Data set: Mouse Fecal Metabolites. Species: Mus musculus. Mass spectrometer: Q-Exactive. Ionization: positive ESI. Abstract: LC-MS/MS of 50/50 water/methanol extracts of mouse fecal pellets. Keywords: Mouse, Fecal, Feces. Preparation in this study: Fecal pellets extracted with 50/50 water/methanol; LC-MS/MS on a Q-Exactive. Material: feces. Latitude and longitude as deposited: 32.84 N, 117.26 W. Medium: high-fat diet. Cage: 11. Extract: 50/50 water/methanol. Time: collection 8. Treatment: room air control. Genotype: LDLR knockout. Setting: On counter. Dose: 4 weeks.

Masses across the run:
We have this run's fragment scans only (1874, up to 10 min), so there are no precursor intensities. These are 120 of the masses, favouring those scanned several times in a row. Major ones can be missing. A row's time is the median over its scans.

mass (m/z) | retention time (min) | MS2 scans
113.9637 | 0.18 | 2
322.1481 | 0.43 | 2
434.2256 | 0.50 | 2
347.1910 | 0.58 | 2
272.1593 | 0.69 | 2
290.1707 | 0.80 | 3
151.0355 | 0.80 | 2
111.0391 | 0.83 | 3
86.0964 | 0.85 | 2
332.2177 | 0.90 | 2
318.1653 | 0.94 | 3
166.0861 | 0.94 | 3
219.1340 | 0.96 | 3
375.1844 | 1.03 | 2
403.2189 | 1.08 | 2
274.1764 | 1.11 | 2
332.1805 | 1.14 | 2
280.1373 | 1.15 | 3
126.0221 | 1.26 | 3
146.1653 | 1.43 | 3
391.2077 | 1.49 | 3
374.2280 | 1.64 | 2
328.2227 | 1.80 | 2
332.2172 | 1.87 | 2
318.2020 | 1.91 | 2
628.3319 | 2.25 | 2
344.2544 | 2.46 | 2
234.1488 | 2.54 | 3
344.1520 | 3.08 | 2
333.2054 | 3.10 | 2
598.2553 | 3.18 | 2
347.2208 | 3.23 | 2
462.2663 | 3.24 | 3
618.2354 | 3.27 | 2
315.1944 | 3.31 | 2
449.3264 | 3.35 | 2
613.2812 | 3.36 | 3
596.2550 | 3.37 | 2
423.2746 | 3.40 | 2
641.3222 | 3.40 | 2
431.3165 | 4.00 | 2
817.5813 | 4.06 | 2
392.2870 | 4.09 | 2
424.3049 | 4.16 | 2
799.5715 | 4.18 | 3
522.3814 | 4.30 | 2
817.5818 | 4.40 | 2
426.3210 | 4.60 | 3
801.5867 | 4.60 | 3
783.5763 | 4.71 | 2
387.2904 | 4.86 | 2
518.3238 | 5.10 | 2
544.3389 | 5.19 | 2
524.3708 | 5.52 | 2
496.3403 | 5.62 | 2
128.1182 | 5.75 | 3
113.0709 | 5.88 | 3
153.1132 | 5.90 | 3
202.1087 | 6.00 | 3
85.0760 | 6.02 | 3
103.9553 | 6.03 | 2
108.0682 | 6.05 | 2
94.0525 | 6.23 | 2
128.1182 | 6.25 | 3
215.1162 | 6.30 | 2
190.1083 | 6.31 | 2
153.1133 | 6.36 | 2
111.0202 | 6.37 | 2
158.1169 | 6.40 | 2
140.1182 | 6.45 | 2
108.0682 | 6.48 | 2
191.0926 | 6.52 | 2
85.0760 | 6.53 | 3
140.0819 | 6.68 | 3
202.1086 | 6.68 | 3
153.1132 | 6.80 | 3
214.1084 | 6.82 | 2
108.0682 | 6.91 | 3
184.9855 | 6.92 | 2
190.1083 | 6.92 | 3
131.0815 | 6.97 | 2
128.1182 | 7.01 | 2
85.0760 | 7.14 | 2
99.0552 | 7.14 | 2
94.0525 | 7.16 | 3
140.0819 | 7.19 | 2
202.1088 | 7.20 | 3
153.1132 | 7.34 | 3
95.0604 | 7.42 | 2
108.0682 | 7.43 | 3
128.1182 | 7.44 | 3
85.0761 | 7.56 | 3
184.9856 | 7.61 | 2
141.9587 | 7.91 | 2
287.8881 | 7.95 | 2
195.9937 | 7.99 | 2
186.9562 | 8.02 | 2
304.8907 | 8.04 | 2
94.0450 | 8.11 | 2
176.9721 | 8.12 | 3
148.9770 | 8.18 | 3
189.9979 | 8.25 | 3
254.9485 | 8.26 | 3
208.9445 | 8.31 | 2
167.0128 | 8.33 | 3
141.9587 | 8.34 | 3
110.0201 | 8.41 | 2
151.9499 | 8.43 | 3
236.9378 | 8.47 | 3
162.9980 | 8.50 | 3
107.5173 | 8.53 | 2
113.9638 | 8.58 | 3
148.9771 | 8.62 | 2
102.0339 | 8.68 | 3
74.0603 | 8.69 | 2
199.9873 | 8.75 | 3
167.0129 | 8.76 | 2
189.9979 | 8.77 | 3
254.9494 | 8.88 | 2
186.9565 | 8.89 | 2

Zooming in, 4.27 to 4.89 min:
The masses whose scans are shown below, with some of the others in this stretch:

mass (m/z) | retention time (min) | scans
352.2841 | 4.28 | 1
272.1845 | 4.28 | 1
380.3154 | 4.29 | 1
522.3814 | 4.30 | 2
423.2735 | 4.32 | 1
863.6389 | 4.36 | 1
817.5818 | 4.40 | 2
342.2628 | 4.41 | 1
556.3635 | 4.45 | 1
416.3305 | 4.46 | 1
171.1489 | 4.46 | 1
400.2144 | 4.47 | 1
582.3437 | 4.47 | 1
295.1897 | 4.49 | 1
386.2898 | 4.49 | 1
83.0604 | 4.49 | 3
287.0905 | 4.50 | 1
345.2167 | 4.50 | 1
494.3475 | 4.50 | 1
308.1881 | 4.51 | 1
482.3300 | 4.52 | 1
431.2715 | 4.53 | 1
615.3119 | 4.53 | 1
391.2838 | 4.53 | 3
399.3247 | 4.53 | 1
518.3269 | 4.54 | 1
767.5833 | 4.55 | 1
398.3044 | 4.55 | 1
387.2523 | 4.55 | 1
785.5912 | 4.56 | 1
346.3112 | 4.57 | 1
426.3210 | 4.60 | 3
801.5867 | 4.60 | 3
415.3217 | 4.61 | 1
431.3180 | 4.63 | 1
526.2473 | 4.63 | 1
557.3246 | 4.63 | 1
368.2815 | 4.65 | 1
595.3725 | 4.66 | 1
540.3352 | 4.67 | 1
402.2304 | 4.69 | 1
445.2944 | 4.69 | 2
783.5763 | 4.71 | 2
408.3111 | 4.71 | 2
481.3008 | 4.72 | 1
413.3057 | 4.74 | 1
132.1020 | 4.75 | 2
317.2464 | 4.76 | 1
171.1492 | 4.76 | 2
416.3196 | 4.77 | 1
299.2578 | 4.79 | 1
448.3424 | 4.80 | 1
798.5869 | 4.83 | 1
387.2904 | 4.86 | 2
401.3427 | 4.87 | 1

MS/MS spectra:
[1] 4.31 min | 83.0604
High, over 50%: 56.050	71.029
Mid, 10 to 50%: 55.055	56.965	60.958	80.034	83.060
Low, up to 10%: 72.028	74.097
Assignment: The ion is C4H7N2+. A better scan would help confirm this.

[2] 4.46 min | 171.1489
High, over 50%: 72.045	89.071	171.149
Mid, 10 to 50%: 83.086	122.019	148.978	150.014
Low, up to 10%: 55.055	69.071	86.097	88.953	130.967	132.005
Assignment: Tentatively 3-Cyclohexyl-1,1-dimethylurea, CN(C)C(=O)NC1CCCCC1 (C9H18N2O, [M+H]+). Likely class: Organic carbonic acids and derivatives.
Fragment ions: 171.149 precursor | 89.071 C3H9N2O+ (loss of C6H10) | 83.086 C6H11+ (loss of C3H8N2O) | 72.045 C3H6NO+ (loss of C6H13N) | 69.071 C5H9+ | 55.055 C4H7+
Structure candidates for C9H18N2O [M+H]+, most likely first: 3-Cyclohexyl-1,1-dimethylurea, CN(C)C(=O)NC1CCCCC1, p=63% | something else, p=37%

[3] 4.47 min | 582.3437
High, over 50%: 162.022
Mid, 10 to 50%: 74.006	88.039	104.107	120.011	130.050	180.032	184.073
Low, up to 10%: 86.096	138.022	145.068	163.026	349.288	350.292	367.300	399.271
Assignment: Small ions: 130.050 C5H8NO3+, 104.107 C5H14NO+, 88.039 C3H6NO2+, 86.096 C5H12N+. Ranked ion formulas (unconfirmed): C31H52NO7S+, score 0.24.

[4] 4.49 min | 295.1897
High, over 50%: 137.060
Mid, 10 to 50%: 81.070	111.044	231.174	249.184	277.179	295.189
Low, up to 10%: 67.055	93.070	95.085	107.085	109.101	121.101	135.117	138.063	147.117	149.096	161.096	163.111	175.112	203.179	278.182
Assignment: C17H27O4+; most likely C17H26O4 as [M+H]+. No structure assigned.
Fragment ions: 295.189 precursor | 277.179 C17H25O3+ (loss of H2O) | 249.184 C16H25O2+ (loss of CH2O2) | 231.174 C16H23O+ (loss of CH2O2 + H2O) | 203.179 C15H23+ (loss of C2H4O4) | 175.112 C12H15O+ | 163.111 C11H15O+ | 161.096 C11H13O+ | 149.096 C10H13O+ | 147.117 C11H15+ | 137.060 C8H9O2+ | 135.117 C10H15+ | 121.101 C9H13+ | 111.044 C6H7O2+ | 95.085 C7H11+ | 81.070 C6H9+ | 67.055 C5H7+

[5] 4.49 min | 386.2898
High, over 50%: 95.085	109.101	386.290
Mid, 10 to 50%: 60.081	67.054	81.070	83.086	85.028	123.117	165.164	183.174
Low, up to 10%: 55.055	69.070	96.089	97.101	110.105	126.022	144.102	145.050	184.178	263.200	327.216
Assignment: C21H40NO5+; most likely C21H39NO5 as [M+H]+. No structure assigned.
Fragment ions: 386.290 precursor | 327.216 C18H31O5+ (loss of C3H9N) | 183.174 C12H23O+ | 165.164 C12H21+ | 145.050 C6H9O4+ | 144.102 C7H14NO2+ | 123.117 C9H15+ | 109.101 C8H13+ | 97.101 C7H13+ | 95.085 C7H11+ | 85.028 C4H5O2+ | 83.086 C6H11+ | 81.070 C6H9+ | 69.070 C5H9+ | 67.054 C5H7+ | 60.081 C3H10N+ | 55.055 C4H7+

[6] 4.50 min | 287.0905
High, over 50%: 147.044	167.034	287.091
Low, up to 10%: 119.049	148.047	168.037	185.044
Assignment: Level 2: Sakuranetin | C16H14O5 | [M+H]+ | COc1cc(O)c2c(c1)OC(c1ccc(O)cc1)CC2=O.
Fragment ions: 287.091 precursor | 167.034 C8H7O4+ | 147.044 C9H7O2+ | 119.049 C8H7O+

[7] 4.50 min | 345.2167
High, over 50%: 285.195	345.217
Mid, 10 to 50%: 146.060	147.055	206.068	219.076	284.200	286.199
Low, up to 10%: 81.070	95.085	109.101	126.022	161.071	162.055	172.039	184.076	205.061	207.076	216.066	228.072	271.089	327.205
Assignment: C20H29N2O3+; most likely C20H28N2O3 as [M+H]+. No structure assigned.
Fragment ions: 345.217 precursor | 285.195 C18H25N2O+ (loss of C2H4O2) | 284.200 C19H26NO+ (loss of CH3NO2) | 219.076 C11H11N2O3+ | 216.066 C12H10NO3+ | 207.076 C10H11N2O3+ | 205.061 C10H9N2O3+ | 172.039 C10H6NO2+ | 161.071 C9H9N2O+ | 147.055 C8H7N2O+ | 146.060 C9H8NO+ | 95.085 C7H11+

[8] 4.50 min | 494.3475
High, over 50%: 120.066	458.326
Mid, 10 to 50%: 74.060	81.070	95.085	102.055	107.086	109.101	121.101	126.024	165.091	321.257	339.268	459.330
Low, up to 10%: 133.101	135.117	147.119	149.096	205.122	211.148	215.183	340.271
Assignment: Likely Thr-UDCA, CC(O)C(NC(=O)CCC(C)C1CCC2C3C(O)CC4CC(O)CCC4(C)C3CCC12C)C(=O)O or a close isomer (C28H47NO6, [M+H]+).
Fragment ions: 458.326 C28H44NO4+ (loss of 2 H2O) | 211.148 C16H19+ | 205.122 C13H17O2+ | 165.091 C10H13O2+ | 149.096 C10H13O+ | 135.117 C10H15+ | 133.101 C10H13+ | 121.101 C9H13+ | 120.066 C4H10NO3+ | 109.101 C8H13+ | 107.086 C8H11+ | 102.055 C4H8NO2+ | 95.085 C7H11+ | 81.070 C6H9+ | 74.060 C3H8NO+

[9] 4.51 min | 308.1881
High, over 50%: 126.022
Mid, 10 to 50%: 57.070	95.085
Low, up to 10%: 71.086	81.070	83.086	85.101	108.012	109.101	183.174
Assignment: C14H30NO4S+; most likely C14H29NO4S as [M+H]+. No structure assigned.
Fragment ions: 126.022 C2H8NO3S+ | 109.101 C8H13+ | 95.085 C7H11+ | 85.101 C6H13+ | 83.086 C6H11+ | 81.070 C6H9+ | 71.086 C5H11+ | 57.070 C4H9+
Structure candidates for C14H29NO4S [M+H]+, most likely first: Tau-C12:0, CCCCCCCCCCCC(=O)NCCS(=O)(=O)O, p=20% | something else, p=80%

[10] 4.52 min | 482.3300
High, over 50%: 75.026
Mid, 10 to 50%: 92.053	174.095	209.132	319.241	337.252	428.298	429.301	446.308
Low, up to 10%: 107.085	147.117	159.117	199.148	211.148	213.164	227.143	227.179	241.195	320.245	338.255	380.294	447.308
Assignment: [M+H]+ of C27H47NO4S; a weak lead is CSCCNC(=O)CCC(C)C1CCC2C3C(O)CC4CC(O)CCC4(C)C3CC(O)C12C or something close to it.
Fragment ions: 446.308 C27H44NO2S+ (loss of 2 H2O) | 428.298 C27H42NOS+ (loss of 3 H2O) | 337.252 C24H33O+ | 319.241 C24H31+ | 227.179 C17H23+ | 227.143 C16H19O+ | 213.164 C16H21+ | 209.132 C16H17+ | 199.148 C15H19+ | 174.095 C8H16NOS+ | 159.117 C12H15+ | 107.085 C8H11+ | 92.053 C3H10NS+ | 75.026 C3H7S+
Structure candidates for C27H47NO4S [M+H]+, most likely first: CSCCNC(=O)CCC(C)C1CCC2C3C(O)CC4CC(O)CCC4(C)C3CC(O)C12C, p=40% | CSCCNC(=O)CCC(C)C1CCC2C3C(O)C(O)C4CC(O)CCC4(C)C3CCC12C, p=13% | something else, p=47%

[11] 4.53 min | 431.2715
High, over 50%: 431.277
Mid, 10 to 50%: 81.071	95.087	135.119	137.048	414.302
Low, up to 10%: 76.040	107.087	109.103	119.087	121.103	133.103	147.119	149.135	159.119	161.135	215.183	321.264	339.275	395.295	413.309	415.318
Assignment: Precursor loses HCl to 395.295. Small ions: 95.087 C7H11+, 81.071 C6H9+, 76.040 C2H6NO2+.

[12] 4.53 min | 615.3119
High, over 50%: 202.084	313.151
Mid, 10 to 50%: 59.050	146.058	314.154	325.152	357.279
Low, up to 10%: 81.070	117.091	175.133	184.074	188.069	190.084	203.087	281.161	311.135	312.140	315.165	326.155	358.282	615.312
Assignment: Tentatively Urobilinogen, CCC1=C(C)C(Cc2[nH]c(Cc3[nH]c(CC4NC(=O)C(C)=C4CC)c(C)c3CCC(=O)O)c(CCC(=O)O)c2C)NC1=O (C33H44N4O6, [M+Na]+). Likely class: Tetrapyrroles and derivatives.
Fragment ions: 615.312 precursor | 202.084 C10H13NNaO2+ | 190.084 C9H13NNaO2+ | 146.058 C7H9NNaO+ | 117.091 C6H13O2+ | 81.070 C6H9+ | 59.050 C3H7O+
Structure candidates for C33H44N4O6 [M+Na]+, most likely first: Urobilinogen, CCC1=C(C)C(Cc2[nH]c(Cc3[nH]c(CC4NC(=O)C(C)=C4CC)c(C)c3CCC(=O)O)c(CCC(=O)O)c2C)NC1=O, p=54% | CCC1=C(C)C(Cc2[nH]c(Cc3[nH]c(CC4NC(=O)C(CC)=C4C)c(C)c3CCC(=O)O)c(CCC(=O)O)c2C)NC1=O, p=16% | something else, p=30%

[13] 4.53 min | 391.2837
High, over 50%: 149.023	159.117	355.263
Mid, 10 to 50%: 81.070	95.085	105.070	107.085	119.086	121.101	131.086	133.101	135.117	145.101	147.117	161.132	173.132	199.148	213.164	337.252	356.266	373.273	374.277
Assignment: The ion is C24H39O4+. Likely class: Steroids and steroid derivatives.
Fragment ions: 373.273 C24H37O3+ (loss of H2O) | 355.263 C24H35O2+ (loss of 2 H2O) | 337.252 C24H33O+ (loss of 3 H2O) | 213.164 C16H21+ | 199.148 C15H19+ | 173.132 C13H17+ | 161.132 C12H17+ | 159.117 C12H15+ | 149.023 C8H5O3+ | 147.117 C11H15+ | 145.101 C11H13+ | 135.117 C10H15+ | 133.101 C10H13+ | 131.086 C10H11+ | 121.101 C9H13+ | 119.086 C9H11+ | 107.085 C8H11+ | 105.070 C8H9+ | 95.085 C7H11+ | 81.070 C6H9+

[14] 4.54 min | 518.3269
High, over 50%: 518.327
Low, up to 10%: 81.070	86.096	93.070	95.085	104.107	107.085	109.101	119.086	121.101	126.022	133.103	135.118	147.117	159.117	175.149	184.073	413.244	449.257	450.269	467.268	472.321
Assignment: Precursor loses CH2O2 to 472.321. Small ions: 159.117 C12H15+, 147.117 C11H15+, 121.101 C9H13+, 119.086 C9H11+, 109.101 C8H13+, 107.085 C8H11+, 104.107 C5H14NO+, 95.085 C7H11+, 93.070 C7H9+, 86.096 C5H12N+, 81.070 C6H9+. Often a marker: 104.107 (choline); isomers are possible. Ranked ion formulas (unconfirmed): C26H49NO7P+, score 0.09. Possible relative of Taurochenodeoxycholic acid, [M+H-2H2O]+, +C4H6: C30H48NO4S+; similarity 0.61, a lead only.

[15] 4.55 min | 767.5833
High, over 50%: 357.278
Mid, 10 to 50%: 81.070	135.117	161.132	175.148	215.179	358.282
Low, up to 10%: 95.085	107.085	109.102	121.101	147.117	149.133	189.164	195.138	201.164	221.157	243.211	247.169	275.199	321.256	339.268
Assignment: [M+H]+ of C48H78O7; a weak lead is CC(CCC(=O)OC1CCC2(C)C(CCC3C2CC(O)C2(C)C(C(C)CCC(=O)O)CCC32)C1)C1CCC2C3CCC4CC(O)CCC4(C)C3CC(O)C12C or something close to it.
Fragment ions: 357.278 C24H37O2+ | 339.268 C24H35O+ | 321.256 C24H33+ | 275.199 C18H27O2+ | 247.169 C16H23O2+ | 243.211 C18H27+ | 215.179 C16H23+ | 201.164 C15H21+ | 195.138 C12H19O2+ | 189.164 C14H21+ | 175.148 C13H19+ | 161.132 C12H17+ | 149.133 C11H17+ | 147.117 C11H15+ | 135.117 C10H15+ | 121.101 C9H13+ | 109.102 C8H13+ | 107.085 C8H11+ | 95.085 C7H11+ | 81.070 C6H9+

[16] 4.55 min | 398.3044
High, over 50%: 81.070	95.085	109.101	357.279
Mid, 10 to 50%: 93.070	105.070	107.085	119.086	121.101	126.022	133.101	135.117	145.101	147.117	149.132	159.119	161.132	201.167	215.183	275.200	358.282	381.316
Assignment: Tentative composition C26H40NO2+.
Fragment ions: 357.279 C24H37O2+ (loss of C2H3N) | 275.200 C18H27O2+ | 161.132 C12H17+ | 149.132 C11H17+ | 147.117 C11H15+ | 145.101 C11H13+ | 135.117 C10H15+ | 133.101 C10H13+ | 121.101 C9H13+ | 119.086 C9H11+ | 109.101 C8H13+ | 107.085 C8H11+ | 105.070 C8H9+ | 95.085 C7H11+ | 93.070 C7H9+ | 81.070 C6H9+

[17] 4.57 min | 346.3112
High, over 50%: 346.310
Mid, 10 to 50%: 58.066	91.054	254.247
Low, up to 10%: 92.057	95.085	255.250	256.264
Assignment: [M]+ of C23H40NO; a weak lead is CC(=O)CCCCCCCCCCCC[N+](C)(C)Cc1ccccc1 or something close to it.
Fragment ions: 346.310 precursor | 254.247 C16H32NO+ (loss of C7H8) | 91.054 C7H7+ | 58.066 C3H8N+

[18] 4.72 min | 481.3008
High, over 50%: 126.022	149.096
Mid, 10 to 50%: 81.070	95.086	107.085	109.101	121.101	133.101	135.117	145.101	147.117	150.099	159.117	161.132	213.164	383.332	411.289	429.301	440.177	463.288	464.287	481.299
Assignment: Tentative composition C27H45O5S+. This spectrum alone may not be enough to confirm it.
Fragment ions: 481.299 precursor | 463.288 C27H43O4S+ (loss of H2O) | 383.332 C27H43O+ (loss of H2O4S) | 213.164 C16H21+ | 161.132 C12H17+ | 159.117 C12H15+ | 149.096 C10H13O+ | 147.117 C11H15+ | 145.101 C11H13+ | 135.117 C10H15+ | 133.101 C10H13+ | 121.101 C9H13+ | 109.101 C8H13+ | 107.085 C8H11+ | 95.086 C7H11+ | 81.070 C6H9+

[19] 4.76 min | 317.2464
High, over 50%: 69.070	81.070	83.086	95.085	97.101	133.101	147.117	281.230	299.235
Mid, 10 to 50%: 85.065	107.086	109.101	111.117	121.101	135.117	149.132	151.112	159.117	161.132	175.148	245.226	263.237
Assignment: The ion is C21H33O2+.
Fragment ions: 299.235 C21H31O+ (loss of H2O) | 263.237 C18H31O+ (loss of C3H2O) | 245.226 C18H29+ (loss of C3H4O2) | 175.148 C13H19+ | 161.132 C12H17+ | 159.117 C12H15+ | 151.112 C10H15O+ | 149.132 C11H17+ | 147.117 C11H15+ | 135.117 C10H15+ | 133.101 C10H13+ | 121.101 C9H13+ | 111.117 C8H15+ | 109.101 C8H13+ | 107.086 C8H11+ | 97.101 C7H13+ | 95.085 C7H11+ | 85.065 C5H9O+ | 83.086 C6H11+ | 81.070 C6H9+ | 69.070 C5H9+

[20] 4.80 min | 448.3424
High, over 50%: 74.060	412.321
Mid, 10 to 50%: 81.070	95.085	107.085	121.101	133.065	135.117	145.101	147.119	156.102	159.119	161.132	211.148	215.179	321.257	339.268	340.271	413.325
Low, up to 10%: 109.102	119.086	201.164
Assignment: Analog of Ser-DCA (CC(CCC(=O)NC(CO)C(=O)O)C1CCC2C3CCC4CC(O)CCC4(C)C3CC(O)C12C); mass difference -31.9898, -O2. Likely C27H45NO4, observed as [M+H]+. Likely change: two oxygens fewer.
Fragment ions: 412.321 C27H42NO2+ (loss of 2 H2O) | 339.268 C24H35O+ | 321.257 C24H33+ | 215.179 C16H23+ | 211.148 C16H19+ | 201.164 C15H21+ | 161.132 C12H17+ | 156.102 C8H14NO2+ | 145.101 C11H13+ | 135.117 C10H15+ | 121.101 C9H13+ | 119.086 C9H11+ | 109.102 C8H13+ | 107.085 C8H11+ | 95.085 C7H11+ | 81.070 C6H9+ | 74.060 C3H8NO+

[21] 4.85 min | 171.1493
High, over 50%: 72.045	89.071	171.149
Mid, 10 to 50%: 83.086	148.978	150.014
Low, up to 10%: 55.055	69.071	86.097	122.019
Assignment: Tentatively 3-Cyclohexyl-1,1-dimethylurea, CN(C)C(=O)NC1CCCCC1 (C9H18N2O, [M+H]+).
Fragment ions: 171.149 precursor | 89.071 C3H9N2O+ (loss of C6H10) | 86.097 C5H12N+ (loss of C4H7NO) | 83.086 C6H11+ (loss of C3H8N2O) | 72.045 C3H6NO+ (loss of C6H13N) | 69.071 C5H9+ | 55.055 C4H7+
Structure candidates for C9H18N2O [M+H]+, most likely first: 3-Cyclohexyl-1,1-dimethylurea, CN(C)C(=O)NC1CCCCC1, p=63% | something else, p=37%

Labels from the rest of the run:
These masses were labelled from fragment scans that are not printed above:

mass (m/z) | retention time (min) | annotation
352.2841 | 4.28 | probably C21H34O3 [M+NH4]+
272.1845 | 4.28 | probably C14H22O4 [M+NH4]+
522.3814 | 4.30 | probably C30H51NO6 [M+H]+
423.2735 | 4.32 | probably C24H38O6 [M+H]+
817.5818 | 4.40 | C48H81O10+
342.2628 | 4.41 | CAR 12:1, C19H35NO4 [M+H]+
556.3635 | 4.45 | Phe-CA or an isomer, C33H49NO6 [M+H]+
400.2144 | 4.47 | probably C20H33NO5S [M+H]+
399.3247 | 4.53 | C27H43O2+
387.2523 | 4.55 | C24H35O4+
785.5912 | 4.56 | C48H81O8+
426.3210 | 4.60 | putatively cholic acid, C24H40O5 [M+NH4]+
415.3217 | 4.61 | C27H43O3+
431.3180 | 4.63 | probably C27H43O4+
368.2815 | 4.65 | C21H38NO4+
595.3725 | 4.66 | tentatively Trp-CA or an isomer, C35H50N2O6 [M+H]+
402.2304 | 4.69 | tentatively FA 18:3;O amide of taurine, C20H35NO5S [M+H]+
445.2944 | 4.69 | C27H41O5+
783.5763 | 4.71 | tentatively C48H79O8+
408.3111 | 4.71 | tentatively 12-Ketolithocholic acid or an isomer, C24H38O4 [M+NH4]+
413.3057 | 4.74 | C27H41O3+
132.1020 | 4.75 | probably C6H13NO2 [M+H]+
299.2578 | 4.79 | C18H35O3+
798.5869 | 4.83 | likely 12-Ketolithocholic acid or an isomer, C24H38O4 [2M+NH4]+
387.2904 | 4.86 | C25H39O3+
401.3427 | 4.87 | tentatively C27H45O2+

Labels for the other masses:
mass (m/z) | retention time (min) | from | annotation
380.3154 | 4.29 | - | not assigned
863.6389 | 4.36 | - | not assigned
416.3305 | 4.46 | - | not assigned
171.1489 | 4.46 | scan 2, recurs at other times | tentatively 3-Cyclohexyl-1,1-dimethylurea, C9H18N2O [M+H]+ (perhaps background, or a peak's tail)
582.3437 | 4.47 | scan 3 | not assigned
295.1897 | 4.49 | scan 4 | probably C17H26O4 [M+H]+
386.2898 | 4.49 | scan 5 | probably C21H39NO5 [M+H]+
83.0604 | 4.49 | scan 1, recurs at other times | probably C4H7N2+ (perhaps background, or a peak's tail)
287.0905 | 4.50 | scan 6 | putatively Sakuranetin, C16H14O5 [M+H]+
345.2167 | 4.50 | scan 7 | probably C20H28N2O3 [M+H]+
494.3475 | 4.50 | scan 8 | likely Thr-UDCA or an isomer, C28H47NO6 [M+H]+
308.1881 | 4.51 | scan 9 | probably C14H29NO4S [M+H]+
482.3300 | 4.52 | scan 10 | tentatively CSCCNC(=O)CCC(C)C1CCC2C3C(O)CC4CC(O)CCC4(C)C3CC(O)C12C or an isomer, C27H47NO4S [M+H]+
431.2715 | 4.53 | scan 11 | not assigned
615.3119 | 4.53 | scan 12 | tentatively Urobilinogen, C33H44N4O6 [M+Na]+
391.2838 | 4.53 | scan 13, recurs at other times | C24H39O4+ (perhaps background, or a peak's tail)
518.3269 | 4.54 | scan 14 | not assigned
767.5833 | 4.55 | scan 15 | tentatively CC(CCC(=O)OC1CCC2(C)C(CCC3C2CC(O)C2(C)C(C(C)CCC(=O)O)CCC32)C1)C1CCC2C3CCC4CC(O)CCC4(C)C3CC(O)C12C or an isomer, C48H78O7 [M+H]+
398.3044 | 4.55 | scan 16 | tentatively C26H40NO2+
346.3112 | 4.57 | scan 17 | tentatively CC(=O)CCCCCCCCCCCC[N+](C)(C)Cc1ccccc1 or an isomer, C23H40NO [M]+, usually a lab contaminant
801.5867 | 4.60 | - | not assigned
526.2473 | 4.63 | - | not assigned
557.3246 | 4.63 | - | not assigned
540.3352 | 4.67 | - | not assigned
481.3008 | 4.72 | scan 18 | tentatively C27H45O5S+
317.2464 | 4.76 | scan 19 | C21H33O2+
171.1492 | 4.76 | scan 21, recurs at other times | tentatively 3-Cyclohexyl-1,1-dimethylurea, C9H18N2O [M+H]+ (perhaps background, or a peak's tail)
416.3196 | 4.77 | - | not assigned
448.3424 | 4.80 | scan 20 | probably C27H45NO4 [M+H]+